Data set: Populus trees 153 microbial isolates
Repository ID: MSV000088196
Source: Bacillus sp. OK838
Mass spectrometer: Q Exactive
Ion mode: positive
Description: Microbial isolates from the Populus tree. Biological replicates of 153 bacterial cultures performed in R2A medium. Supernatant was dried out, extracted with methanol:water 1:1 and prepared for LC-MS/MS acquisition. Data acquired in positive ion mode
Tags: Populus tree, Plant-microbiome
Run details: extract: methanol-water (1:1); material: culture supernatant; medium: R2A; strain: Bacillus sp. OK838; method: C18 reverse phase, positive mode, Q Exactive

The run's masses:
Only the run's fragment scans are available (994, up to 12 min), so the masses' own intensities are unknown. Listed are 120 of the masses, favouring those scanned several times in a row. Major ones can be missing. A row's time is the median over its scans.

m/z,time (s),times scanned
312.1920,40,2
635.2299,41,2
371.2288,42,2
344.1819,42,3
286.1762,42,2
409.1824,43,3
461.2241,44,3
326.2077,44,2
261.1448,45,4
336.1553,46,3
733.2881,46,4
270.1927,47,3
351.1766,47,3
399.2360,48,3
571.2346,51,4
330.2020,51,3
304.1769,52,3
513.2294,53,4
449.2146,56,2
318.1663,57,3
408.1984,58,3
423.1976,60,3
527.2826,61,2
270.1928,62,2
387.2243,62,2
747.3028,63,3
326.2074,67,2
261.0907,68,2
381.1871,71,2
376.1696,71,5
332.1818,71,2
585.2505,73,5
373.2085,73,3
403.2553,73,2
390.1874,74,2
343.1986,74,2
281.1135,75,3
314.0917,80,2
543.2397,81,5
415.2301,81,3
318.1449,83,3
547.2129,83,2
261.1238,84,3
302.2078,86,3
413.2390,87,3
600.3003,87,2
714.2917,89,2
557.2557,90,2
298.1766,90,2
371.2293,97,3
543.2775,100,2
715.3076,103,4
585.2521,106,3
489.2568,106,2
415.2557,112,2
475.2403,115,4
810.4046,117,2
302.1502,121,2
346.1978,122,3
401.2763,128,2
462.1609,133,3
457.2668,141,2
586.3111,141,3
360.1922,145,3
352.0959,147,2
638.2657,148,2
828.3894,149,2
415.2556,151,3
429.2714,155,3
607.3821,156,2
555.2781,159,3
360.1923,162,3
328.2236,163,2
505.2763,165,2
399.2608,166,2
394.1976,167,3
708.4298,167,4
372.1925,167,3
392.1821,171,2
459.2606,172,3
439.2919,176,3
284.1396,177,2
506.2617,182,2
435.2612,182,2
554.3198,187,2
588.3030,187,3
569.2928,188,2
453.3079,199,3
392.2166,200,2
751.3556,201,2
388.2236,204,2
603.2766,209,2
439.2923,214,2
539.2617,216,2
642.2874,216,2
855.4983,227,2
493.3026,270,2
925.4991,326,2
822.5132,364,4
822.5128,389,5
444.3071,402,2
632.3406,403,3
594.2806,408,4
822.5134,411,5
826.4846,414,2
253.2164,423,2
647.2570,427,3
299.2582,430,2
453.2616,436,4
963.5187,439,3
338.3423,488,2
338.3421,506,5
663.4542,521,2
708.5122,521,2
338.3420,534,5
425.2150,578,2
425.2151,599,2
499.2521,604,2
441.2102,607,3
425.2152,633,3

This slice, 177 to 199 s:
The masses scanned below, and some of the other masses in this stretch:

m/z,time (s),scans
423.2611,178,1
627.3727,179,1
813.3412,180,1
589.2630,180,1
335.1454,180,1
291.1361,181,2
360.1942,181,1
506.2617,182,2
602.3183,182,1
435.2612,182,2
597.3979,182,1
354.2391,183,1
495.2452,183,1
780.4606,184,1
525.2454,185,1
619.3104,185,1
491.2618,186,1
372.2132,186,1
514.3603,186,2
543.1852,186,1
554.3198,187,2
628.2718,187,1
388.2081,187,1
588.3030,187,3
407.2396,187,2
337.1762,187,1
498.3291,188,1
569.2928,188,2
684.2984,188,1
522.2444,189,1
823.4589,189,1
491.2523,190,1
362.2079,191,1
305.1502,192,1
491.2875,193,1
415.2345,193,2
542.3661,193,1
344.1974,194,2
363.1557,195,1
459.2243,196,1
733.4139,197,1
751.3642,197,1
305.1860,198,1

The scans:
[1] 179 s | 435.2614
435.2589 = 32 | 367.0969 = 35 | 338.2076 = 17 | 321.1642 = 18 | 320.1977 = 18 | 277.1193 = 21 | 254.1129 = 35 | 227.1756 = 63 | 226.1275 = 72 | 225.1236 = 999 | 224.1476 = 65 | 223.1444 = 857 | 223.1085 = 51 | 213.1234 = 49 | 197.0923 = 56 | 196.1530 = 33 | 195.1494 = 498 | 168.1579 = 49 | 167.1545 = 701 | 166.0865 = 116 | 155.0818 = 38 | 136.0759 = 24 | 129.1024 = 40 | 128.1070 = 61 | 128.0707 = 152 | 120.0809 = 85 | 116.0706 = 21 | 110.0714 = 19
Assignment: Likely formula C22H34N4O5 ([M+H]+, ion C22H35N4O5+). Estimated probability 0.81.
Annotated peaks:
128.0707 C6H10NO2+
128.1070 C7H14NO+
166.0865 C9H12NO2+
167.1545 C10H19N2+
195.1494 C11H19N2O+
197.0923 C9H13N2O3+
213.1234 C10H17N2O3+
223.1085 C11H15N2O3+
223.1444 C12H19N2O2+
225.1236 C11H17N2O3+
227.1756 C12H23N2O2+
435.2589 C22H35N4O5+ precursor

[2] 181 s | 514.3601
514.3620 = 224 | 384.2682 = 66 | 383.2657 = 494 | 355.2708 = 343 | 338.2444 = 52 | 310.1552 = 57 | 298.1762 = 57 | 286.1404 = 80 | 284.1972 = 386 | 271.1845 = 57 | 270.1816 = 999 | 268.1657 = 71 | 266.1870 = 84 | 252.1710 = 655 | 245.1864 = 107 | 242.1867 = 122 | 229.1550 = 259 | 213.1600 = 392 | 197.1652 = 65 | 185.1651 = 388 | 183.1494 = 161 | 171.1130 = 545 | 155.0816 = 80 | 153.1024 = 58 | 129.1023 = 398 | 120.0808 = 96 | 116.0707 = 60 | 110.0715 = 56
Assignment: Likely formula C25H47N5O6 ([M+H]+, ion C25H48N5O6+). Estimated probability 0.98.
Annotated peaks:
110.0715 C5H8N3+
116.0707 C5H10NO2+
153.1024 C8H13N2O+
155.0816 C7H11N2O2+
171.1130 C8H15N2O2+
183.1494 C10H19N2O+
185.1651 C10H21N2O+
197.1652 C11H21N2O+
213.1600 C11H21N2O2+
229.1550 C11H21N2O3+
242.1867 C12H24N3O2+
245.1864 C12H25N2O3+
252.1710 C13H22N3O2+
266.1870 C14H24N3O2+
268.1657 C13H22N3O3+
270.1816 C13H24N3O3+
284.1972 C14H26N3O3+
286.1404 C12H20N3O5+
298.1762 C14H24N3O4+
338.2444 C18H32N3O3+ (loss of C7H16N2O3)
355.2708 C18H35N4O3+ (loss of C7H13NO3)
383.2657 C19H35N4O4+ (loss of C6H13NO2)
514.3620 C25H48N5O6+ precursor

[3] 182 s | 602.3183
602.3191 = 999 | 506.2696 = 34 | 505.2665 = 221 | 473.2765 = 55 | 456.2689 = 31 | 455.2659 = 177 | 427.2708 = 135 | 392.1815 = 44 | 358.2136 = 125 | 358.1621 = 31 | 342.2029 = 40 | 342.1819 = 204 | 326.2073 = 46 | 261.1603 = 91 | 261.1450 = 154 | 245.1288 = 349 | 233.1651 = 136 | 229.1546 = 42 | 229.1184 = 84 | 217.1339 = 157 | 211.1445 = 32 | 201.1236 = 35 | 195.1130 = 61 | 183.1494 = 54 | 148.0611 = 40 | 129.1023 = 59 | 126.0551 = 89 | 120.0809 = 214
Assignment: Likely formula C30H43N5O8 ([M+H]+, ion C30H44N5O8+). Estimated probability 0.96. Class: Polypeptides.
Annotated peaks:
126.0551 C6H8NO2+
183.1494 C10H19N2O+
195.1130 C10H15N2O2+
201.1236 C9H17N2O3+
211.1445 C11H19N2O2+
217.1339 C13H17N2O+
229.1184 C10H17N2O4+
229.1546 C11H21N2O3+
233.1651 C14H21N2O+
245.1288 C14H17N2O2+
261.1450 C11H21N2O5+
261.1603 C15H21N2O2+
326.2073 C16H28N3O4+
342.1819 C19H24N3O3+
342.2029 C16H28N3O5+
358.1621 C15H24N3O7+
358.2136 C20H28N3O3+
392.1815 C19H26N3O6+
473.2765 C25H37N4O5+ (loss of C5H7NO3)
505.2665 C25H37N4O7+ (loss of C5H7NO)
602.3191 C30H44N5O8+ precursor

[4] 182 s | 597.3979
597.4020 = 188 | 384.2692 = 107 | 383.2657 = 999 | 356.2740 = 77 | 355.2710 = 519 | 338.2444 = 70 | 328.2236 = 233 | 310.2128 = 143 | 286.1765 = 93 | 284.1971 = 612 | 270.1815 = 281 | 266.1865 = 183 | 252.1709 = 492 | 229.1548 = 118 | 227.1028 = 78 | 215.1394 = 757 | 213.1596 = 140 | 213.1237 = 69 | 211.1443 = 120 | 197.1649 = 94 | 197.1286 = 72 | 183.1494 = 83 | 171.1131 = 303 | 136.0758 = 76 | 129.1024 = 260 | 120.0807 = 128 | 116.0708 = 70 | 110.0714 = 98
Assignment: Best ion formula, uncertain: C29H53N6O7+. Estimated probability 0.54.
Annotated peaks:
110.0714 C5H8N3+
116.0708 C5H10NO2+
136.0758 C8H10NO+
171.1131 C8H15N2O2+
183.1494 C10H19N2O+
197.1286 C10H17N2O2+
197.1649 C11H21N2O+
211.1443 C11H19N2O2+
213.1237 C10H17N2O3+
213.1596 C11H21N2O2+
215.1394 C10H19N2O3+
227.1028 C10H15N2O4+
229.1548 C11H21N2O3+
252.1709 C13H22N3O2+
266.1865 C14H24N3O2+
270.1815 C13H24N3O3+
284.1971 C14H26N3O3+
286.1765 C13H24N3O4+
310.2128 C16H28N3O3+
328.2236 C16H30N3O4+
338.2444 C18H32N3O3+
355.2710 C18H35N4O3+
383.2657 C19H35N4O4+
597.4020 C29H53N6O7+ precursor

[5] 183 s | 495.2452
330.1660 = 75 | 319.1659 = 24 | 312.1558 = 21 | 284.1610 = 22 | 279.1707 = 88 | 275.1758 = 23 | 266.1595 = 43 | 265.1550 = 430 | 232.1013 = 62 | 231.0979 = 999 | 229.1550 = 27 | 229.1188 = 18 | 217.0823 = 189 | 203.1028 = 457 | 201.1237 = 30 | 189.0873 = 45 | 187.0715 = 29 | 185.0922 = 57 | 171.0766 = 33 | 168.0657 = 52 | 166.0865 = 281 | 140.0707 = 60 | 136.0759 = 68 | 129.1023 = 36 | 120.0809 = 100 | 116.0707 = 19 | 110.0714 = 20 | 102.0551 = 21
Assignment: Likely formula C23H34N4O8 ([M+H]+, ion C23H35N4O8+). Estimated probability 0.97.
Structure candidates for C23H34N4O8 [M+H]+, most likely first:
CC(C)C(NC(=O)C(CCC(=O)O)NC(=O)C(N)C(C)O)C(=O)NC(Cc1ccccc1)C(=O)O (in silico) (0.17)
not listed (0.83)
Annotated peaks:
136.0759 C8H10NO+
140.0707 C7H10NO2+
166.0865 C9H12NO2+
168.0657 C8H10NO3+
185.0922 C8H13N2O3+
189.0873 C7H13N2O4+
203.1028 C8H15N2O4+
217.0823 C8H13N2O5+
231.0979 C9H15N2O5+
265.1550 C14H21N2O3+
279.1707 C15H23N2O3+
330.1660 C14H24N3O6+ (loss of C9H11NO2)

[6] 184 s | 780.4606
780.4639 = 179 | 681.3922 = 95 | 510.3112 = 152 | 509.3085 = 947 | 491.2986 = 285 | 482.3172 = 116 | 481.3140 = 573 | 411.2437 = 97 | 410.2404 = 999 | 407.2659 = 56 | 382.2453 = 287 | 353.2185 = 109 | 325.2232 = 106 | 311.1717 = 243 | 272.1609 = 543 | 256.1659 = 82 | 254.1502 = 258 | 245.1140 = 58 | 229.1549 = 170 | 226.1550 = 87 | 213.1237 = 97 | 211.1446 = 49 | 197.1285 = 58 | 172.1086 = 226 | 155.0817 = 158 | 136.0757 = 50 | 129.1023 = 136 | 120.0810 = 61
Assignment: Small ions: 155.0817 C7H11N2O2+, 136.0757 C8H10NO+.

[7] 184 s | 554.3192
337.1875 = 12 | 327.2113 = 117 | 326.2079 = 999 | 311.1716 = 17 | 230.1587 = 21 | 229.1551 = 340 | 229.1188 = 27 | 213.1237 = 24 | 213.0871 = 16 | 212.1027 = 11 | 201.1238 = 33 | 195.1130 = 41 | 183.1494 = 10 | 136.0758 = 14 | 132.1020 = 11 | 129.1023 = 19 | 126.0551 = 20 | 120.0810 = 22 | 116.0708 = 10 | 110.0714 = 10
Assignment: Likely formula C26H43N5O8 ([M+H]+, ion C26H44N5O8+). Estimated probability 0.91. Class: Polypeptides.
Structure candidates for C26H43N5O8 [M+H]+, most likely first:
CCC(C)C(NC(=O)C1CCCN1C(=O)C1CCCN1C(=O)C(NC(=O)C(N)CC(=O)O)C(C)CC)C(=O)O (in silico) (0.08)
CCC(C)C(NC(=O)C(N)CC(=O)O)C(=O)N1CCCC1C(=O)N1CCCC1C(=O)NC(CC(C)C)C(=O)O (in silico) (0.03)
not listed (0.89)
Annotated peaks:
195.1130 C10H15N2O2+
229.1551 C11H21N2O3+
326.2079 C16H28N3O4+

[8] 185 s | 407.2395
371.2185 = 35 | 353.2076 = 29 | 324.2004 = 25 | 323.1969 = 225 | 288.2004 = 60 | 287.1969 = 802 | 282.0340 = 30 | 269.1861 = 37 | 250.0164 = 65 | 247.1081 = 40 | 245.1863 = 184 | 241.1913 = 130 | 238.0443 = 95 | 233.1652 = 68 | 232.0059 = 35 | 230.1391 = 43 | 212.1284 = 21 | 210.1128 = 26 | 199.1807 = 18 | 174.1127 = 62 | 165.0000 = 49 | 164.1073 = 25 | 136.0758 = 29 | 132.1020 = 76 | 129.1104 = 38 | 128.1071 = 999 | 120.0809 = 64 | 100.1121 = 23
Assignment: Likely formula C18H34N2O8 ([M+H]+, ion C18H35N2O8+). Estimated probability 0.87.
Annotated peaks:
128.1071 C7H14NO+
132.1020 C6H14NO2+
174.1127 C8H16NO3+
230.1391 C11H20NO4+ (loss of C7H15NO4)
241.1913 C13H25N2O2+ (loss of C5H10O6)
245.1863 C12H25N2O3+ (loss of C6H10O5)
287.1969 C14H27N2O4+ (loss of C4H8O4)
323.1969 C17H27N2O4+

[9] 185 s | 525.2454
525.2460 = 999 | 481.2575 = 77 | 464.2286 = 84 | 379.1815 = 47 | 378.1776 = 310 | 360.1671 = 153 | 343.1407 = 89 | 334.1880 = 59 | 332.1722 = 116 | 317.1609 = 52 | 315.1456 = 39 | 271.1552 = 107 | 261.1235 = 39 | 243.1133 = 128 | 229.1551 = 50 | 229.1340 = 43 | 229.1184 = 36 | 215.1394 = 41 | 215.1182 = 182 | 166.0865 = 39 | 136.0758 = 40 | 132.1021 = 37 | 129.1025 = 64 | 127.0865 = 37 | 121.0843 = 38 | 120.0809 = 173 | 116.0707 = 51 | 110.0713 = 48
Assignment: Likely formula C26H32N6O6 ([M+H]+, ion C26H33N6O6+). Estimated probability 0.83.
Annotated peaks:
110.0713 C5H8N3+
116.0707 C5H10NO2+
127.0865 C6H11N2O+
132.1021 C6H14NO2+
136.0758 C8H10NO+
166.0865 C9H12NO2+
215.1182 C13H15N2O+
215.1394 C10H19N2O3+
229.1184 C10H17N2O4+
229.1340 C14H17N2O+
229.1551 C11H21N2O3+
243.1133 C14H15N2O2+
261.1235 C14H17N2O3+
315.1456 C16H19N4O3+
317.1609 C16H21N4O3+
332.1722 C16H22N5O3+ (loss of C10H11NO3)
334.1880 C16H24N5O3+ (loss of C10H9NO3)
343.1407 C17H19N4O4+ (loss of C9H14N2O2)
360.1671 C17H22N5O4+ (loss of C9H11NO2)
378.1776 C17H24N5O5+ (loss of C9H9NO)
464.2286 C25H30N5O4+ (loss of CH3NO2)
481.2575 C25H33N6O4+ (loss of CO2)
525.2460 C26H33N6O6+ precursor

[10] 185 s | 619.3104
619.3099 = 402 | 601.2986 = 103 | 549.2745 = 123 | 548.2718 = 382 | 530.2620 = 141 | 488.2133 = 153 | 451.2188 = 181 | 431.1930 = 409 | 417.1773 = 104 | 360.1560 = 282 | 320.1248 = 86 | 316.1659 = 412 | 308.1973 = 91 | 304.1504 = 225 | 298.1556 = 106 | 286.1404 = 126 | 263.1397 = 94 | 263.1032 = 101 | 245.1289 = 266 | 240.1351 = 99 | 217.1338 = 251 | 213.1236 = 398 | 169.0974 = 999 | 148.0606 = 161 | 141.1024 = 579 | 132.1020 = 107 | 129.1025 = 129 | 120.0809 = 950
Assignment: Best ion formula, uncertain: C29H43N6O9+. Estimated probability 0.56.
Annotated peaks:
132.1020 C6H14NO2+
141.1024 C7H13N2O+
148.0606 C5H10NO4+
169.0974 C8H13N2O2+
213.1236 C10H17N2O3+
217.1338 C13H17N2O+
240.1351 C11H18N3O3+
245.1289 C14H17N2O2+
263.1032 C13H15N2O4+
263.1397 C14H19N2O3+
286.1404 C12H20N3O5+
298.1556 C17H20N3O2+
304.1504 C12H22N3O6+
308.1973 C16H26N3O3+
316.1659 C17H22N3O3+
320.1248 C15H18N3O5+
360.1560 C18H22N3O5+
417.1773 C20H25N4O6+
431.1930 C21H27N4O6+ (loss of C8H16N2O3)
451.2188 C21H31N4O7+ (loss of C8H12N2O2)
488.2133 C23H30N5O7+ (loss of C6H13NO2)
530.2620 C26H36N5O7+ (loss of C3H7NO2)
548.2718 C26H38N5O8+ (loss of C3H5NO)
601.2986 C29H41N6O8+ (loss of H2O)
619.3099 C29H43N6O9+ precursor

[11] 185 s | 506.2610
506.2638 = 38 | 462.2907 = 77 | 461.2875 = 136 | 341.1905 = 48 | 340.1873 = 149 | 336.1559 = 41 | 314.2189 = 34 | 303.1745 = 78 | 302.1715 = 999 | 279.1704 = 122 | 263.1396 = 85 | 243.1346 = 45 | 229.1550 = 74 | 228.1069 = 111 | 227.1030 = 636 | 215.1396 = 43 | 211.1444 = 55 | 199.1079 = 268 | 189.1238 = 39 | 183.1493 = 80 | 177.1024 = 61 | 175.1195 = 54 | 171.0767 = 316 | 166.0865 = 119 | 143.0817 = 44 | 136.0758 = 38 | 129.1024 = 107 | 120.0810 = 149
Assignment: Candidate ion formulas, none certain: C24H36N5O7+, score 0.24. Small ions: 171.0767 C7H11N2O3+.

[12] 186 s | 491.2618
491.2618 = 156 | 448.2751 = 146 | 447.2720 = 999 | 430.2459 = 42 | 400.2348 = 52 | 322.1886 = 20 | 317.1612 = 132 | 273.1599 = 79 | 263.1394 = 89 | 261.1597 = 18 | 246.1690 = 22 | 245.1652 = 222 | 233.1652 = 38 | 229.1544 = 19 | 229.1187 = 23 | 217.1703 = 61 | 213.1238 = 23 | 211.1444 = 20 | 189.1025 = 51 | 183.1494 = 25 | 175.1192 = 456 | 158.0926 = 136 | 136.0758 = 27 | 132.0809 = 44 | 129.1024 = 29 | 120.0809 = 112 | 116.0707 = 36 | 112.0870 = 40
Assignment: Likely formula C23H34N6O6 ([M+H]+, ion C23H35N6O6+). Estimated probability 0.90.
Annotated peaks:
112.0870 C5H10N3+
132.0809 C9H10N+
158.0926 C6H12N3O2+
175.1192 C6H15N4O2+
189.1025 C11H13N2O+
217.1703 C14H21N2+
245.1652 C15H21N2O+
263.1394 C14H19N2O3+
273.1599 C16H21N2O2+
317.1612 C16H21N4O3+ (loss of C7H14N2O3)
400.2348 C21H30N5O3+ (loss of C2H5NO3)
430.2459 C22H32N5O4+ (loss of CH3NO2)
447.2720 C22H35N6O4+ (loss of CO2)
491.2618 C23H35N6O6+ precursor

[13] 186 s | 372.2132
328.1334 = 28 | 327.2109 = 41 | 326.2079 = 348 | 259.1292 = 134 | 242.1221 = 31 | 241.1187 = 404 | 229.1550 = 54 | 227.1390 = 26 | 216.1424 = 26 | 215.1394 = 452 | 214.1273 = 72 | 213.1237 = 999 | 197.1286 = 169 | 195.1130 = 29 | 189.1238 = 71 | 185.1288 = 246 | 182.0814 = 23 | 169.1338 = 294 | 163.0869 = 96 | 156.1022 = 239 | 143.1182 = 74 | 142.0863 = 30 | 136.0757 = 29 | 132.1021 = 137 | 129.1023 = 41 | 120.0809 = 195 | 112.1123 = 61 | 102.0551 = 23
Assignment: Likely formula C17H29N3O6 ([M+H]+, ion C17H30N3O6+). Estimated probability 0.96. Class: Carboxylic acids and derivatives.
Annotated peaks:
112.1123 C7H14N+
132.1021 C6H14NO2+
143.1182 C7H15N2O+
156.1022 C8H14NO2+
163.0869 C9H11N2O+
169.1338 C9H17N2O+
185.1288 C9H17N2O2+ (loss of C8H13NO4)
189.1238 C8H17N2O3+ (loss of C9H13NO3)
197.1286 C10H17N2O2+ (loss of C7H13NO4)
213.1237 C10H17N2O3+ (loss of C7H13NO3)
215.1394 C10H19N2O3+ (loss of C7H11NO3)
229.1550 C11H21N2O3+ (loss of C6H9NO3)
241.1187 C11H17N2O4+ (loss of C6H13NO2)
259.1292 C11H19N2O5+ (loss of C6H11NO)
326.2079 C16H28N3O4+ (loss of CH2O2)

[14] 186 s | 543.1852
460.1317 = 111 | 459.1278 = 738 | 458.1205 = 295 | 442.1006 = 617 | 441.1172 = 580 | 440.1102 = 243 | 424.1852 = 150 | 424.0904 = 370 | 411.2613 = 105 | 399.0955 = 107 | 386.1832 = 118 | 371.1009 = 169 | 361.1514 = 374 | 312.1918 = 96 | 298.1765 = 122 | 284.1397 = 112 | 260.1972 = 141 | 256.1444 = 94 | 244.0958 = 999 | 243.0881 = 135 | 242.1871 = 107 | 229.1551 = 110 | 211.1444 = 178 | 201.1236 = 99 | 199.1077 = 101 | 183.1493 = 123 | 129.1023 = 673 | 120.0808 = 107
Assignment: Unassigned.

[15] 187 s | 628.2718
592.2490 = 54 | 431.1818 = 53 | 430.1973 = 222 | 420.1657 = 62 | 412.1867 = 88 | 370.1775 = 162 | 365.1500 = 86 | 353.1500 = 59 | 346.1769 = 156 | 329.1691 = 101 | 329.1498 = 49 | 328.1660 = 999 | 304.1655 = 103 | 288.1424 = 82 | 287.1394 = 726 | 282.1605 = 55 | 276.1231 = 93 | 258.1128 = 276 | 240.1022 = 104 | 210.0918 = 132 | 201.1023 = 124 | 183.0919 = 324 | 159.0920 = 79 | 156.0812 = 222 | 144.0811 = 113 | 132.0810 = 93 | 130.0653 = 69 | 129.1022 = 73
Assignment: Precursor loses C12H20O10 to 304.1655. Small ions: 159.0920 C10H11N2+, 156.0812 C11H10N+, 144.0811 C10H10N+, 132.0810 C9H10N+, 130.0653 C9H8N+.

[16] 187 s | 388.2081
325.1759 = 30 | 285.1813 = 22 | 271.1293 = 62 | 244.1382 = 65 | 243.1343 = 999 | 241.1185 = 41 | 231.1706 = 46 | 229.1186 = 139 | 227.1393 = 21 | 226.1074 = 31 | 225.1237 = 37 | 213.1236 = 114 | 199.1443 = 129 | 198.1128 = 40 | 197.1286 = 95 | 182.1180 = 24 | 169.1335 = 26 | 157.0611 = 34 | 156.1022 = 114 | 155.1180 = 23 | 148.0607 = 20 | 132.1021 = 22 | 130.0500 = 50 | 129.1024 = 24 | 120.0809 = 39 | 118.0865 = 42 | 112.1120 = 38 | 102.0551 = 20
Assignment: Likely formula C17H29N3O7 ([M+H]+, ion C17H30N3O7+). Estimated probability 0.99.
Annotated peaks:
118.0865 C5H12NO2+
130.0500 C5H8NO3+
156.1022 C8H14NO2+
197.1286 C10H17N2O2+ (loss of C7H13NO5)
199.1443 C10H19N2O2+ (loss of C7H11NO5)
213.1236 C10H17N2O3+ (loss of C7H13NO4)
229.1186 C10H17N2O4+ (loss of C7H13NO3)
231.1706 C11H23N2O3+ (loss of C6H7NO4)
241.1185 C11H17N2O4+ (loss of C6H13NO3)
243.1343 C11H19N2O4+ (loss of C6H11NO3)
271.1293 C12H19N2O5+ (loss of C5H11NO2)

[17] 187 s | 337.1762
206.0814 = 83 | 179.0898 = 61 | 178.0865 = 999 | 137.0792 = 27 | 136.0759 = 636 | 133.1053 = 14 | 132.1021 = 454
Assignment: Likely formula C17H24N2O5 ([M+H]+, ion C17H25N2O5+). Estimated probability 0.99. Class: Carboxylic acids and derivatives.
Annotated peaks:
132.1021 C6H14NO2+
136.0759 C8H10NO+
178.0865 C10H12NO2+ (loss of C7H13NO3)
206.0814 C11H12NO3+ (loss of C6H13NO2)

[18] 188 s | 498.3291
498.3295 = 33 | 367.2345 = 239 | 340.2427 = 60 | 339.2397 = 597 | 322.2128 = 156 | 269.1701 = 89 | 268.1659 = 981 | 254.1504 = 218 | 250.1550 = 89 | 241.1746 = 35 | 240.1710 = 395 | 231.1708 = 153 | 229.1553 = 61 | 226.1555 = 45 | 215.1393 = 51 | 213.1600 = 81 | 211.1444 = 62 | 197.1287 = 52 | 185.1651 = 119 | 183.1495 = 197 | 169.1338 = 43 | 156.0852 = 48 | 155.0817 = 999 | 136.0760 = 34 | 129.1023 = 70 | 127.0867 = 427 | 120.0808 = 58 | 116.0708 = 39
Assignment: Likely formula C24H43N5O6 ([M+H]+, ion C24H44N5O6+). Estimated probability 0.99. Class: Polypeptides.
Annotated peaks:
127.0867 C6H11N2O+
155.0817 C7H11N2O2+
169.1338 C9H17N2O+
183.1495 C10H19N2O+
185.1651 C10H21N2O+
197.1287 C10H17N2O2+
211.1444 C11H19N2O2+
213.1600 C11H21N2O2+
215.1393 C10H19N2O3+
226.1555 C11H20N3O2+
229.1553 C11H21N2O3+
231.1708 C11H23N2O3+
240.1710 C12H22N3O2+
250.1550 C13H20N3O2+
254.1504 C12H20N3O3+
268.1659 C13H22N3O3+
322.2128 C17H28N3O3+ (loss of C7H16N2O3)
339.2397 C17H31N4O3+ (loss of C7H13NO3)
367.2345 C18H31N4O4+ (loss of C6H13NO2)
498.3295 C24H44N5O6+ precursor

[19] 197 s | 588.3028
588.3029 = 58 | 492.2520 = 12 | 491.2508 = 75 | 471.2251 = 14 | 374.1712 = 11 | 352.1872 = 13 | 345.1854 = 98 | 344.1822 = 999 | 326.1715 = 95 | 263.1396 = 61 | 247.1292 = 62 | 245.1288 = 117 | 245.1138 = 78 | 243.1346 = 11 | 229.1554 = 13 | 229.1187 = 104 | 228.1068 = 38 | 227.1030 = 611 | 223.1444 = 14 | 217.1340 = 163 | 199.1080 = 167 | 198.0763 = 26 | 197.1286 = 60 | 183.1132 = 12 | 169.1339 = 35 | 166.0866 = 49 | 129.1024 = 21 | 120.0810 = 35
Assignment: Likely formula C29H41N5O8 ([M+H]+, ion C29H42N5O8+). Estimated probability 0.98. Class: Polypeptides.
Annotated peaks:
166.0866 C9H12NO2+
197.1286 C10H17N2O2+
199.1080 C9H15N2O3+
217.1340 C13H17N2O+
227.1030 C10H15N2O4+
229.1187 C10H17N2O4+
245.1138 C10H17N2O5+
245.1288 C14H17N2O2+
247.1292 C10H19N2O5+
263.1396 C14H19N2O3+
326.1715 C15H24N3O5+
344.1822 C15H26N3O6+
491.2508 C24H35N4O7+ (loss of C5H7NO)
588.3029 C29H42N5O8+ precursor

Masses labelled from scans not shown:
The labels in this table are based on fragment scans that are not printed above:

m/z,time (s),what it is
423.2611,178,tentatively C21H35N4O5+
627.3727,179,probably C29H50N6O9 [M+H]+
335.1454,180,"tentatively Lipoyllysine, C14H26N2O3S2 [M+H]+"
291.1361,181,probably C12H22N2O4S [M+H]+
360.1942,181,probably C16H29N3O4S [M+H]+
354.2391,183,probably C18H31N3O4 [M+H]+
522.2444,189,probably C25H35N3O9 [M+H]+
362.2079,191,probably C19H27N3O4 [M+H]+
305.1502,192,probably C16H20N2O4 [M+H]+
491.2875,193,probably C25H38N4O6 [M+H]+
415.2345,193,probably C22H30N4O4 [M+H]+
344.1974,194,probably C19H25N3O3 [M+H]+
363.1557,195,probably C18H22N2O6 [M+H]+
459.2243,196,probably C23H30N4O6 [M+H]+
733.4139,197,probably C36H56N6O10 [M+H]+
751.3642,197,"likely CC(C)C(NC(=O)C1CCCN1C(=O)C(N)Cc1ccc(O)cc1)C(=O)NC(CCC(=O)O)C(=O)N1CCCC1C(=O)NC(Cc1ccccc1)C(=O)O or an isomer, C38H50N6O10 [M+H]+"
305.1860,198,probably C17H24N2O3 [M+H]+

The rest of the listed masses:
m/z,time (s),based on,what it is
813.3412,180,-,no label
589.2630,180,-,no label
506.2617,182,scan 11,no label
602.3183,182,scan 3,probably C30H43N5O8 [M+H]+
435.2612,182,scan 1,probably C22H34N4O5 [M+H]+
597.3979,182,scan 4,tentatively C29H53N6O7+
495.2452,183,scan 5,probably C23H34N4O8 [M+H]+
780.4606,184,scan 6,no label
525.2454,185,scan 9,probably C26H32N6O6 [M+H]+
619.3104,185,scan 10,tentatively C29H43N6O9+
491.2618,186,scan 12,probably C23H34N6O6 [M+H]+
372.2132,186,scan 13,probably C17H29N3O6 [M+H]+
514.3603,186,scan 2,probably C25H47N5O6 [M+H]+
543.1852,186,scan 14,no label
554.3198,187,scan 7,probably C26H43N5O8 [M+H]+
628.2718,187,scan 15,no label
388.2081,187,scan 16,probably C17H29N3O7 [M+H]+
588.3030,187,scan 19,probably C29H41N5O8 [M+H]+
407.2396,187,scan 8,probably C18H34N2O8 [M+H]+
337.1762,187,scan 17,probably C17H24N2O5 [M+H]+
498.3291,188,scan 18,probably C24H43N5O6 [M+H]+
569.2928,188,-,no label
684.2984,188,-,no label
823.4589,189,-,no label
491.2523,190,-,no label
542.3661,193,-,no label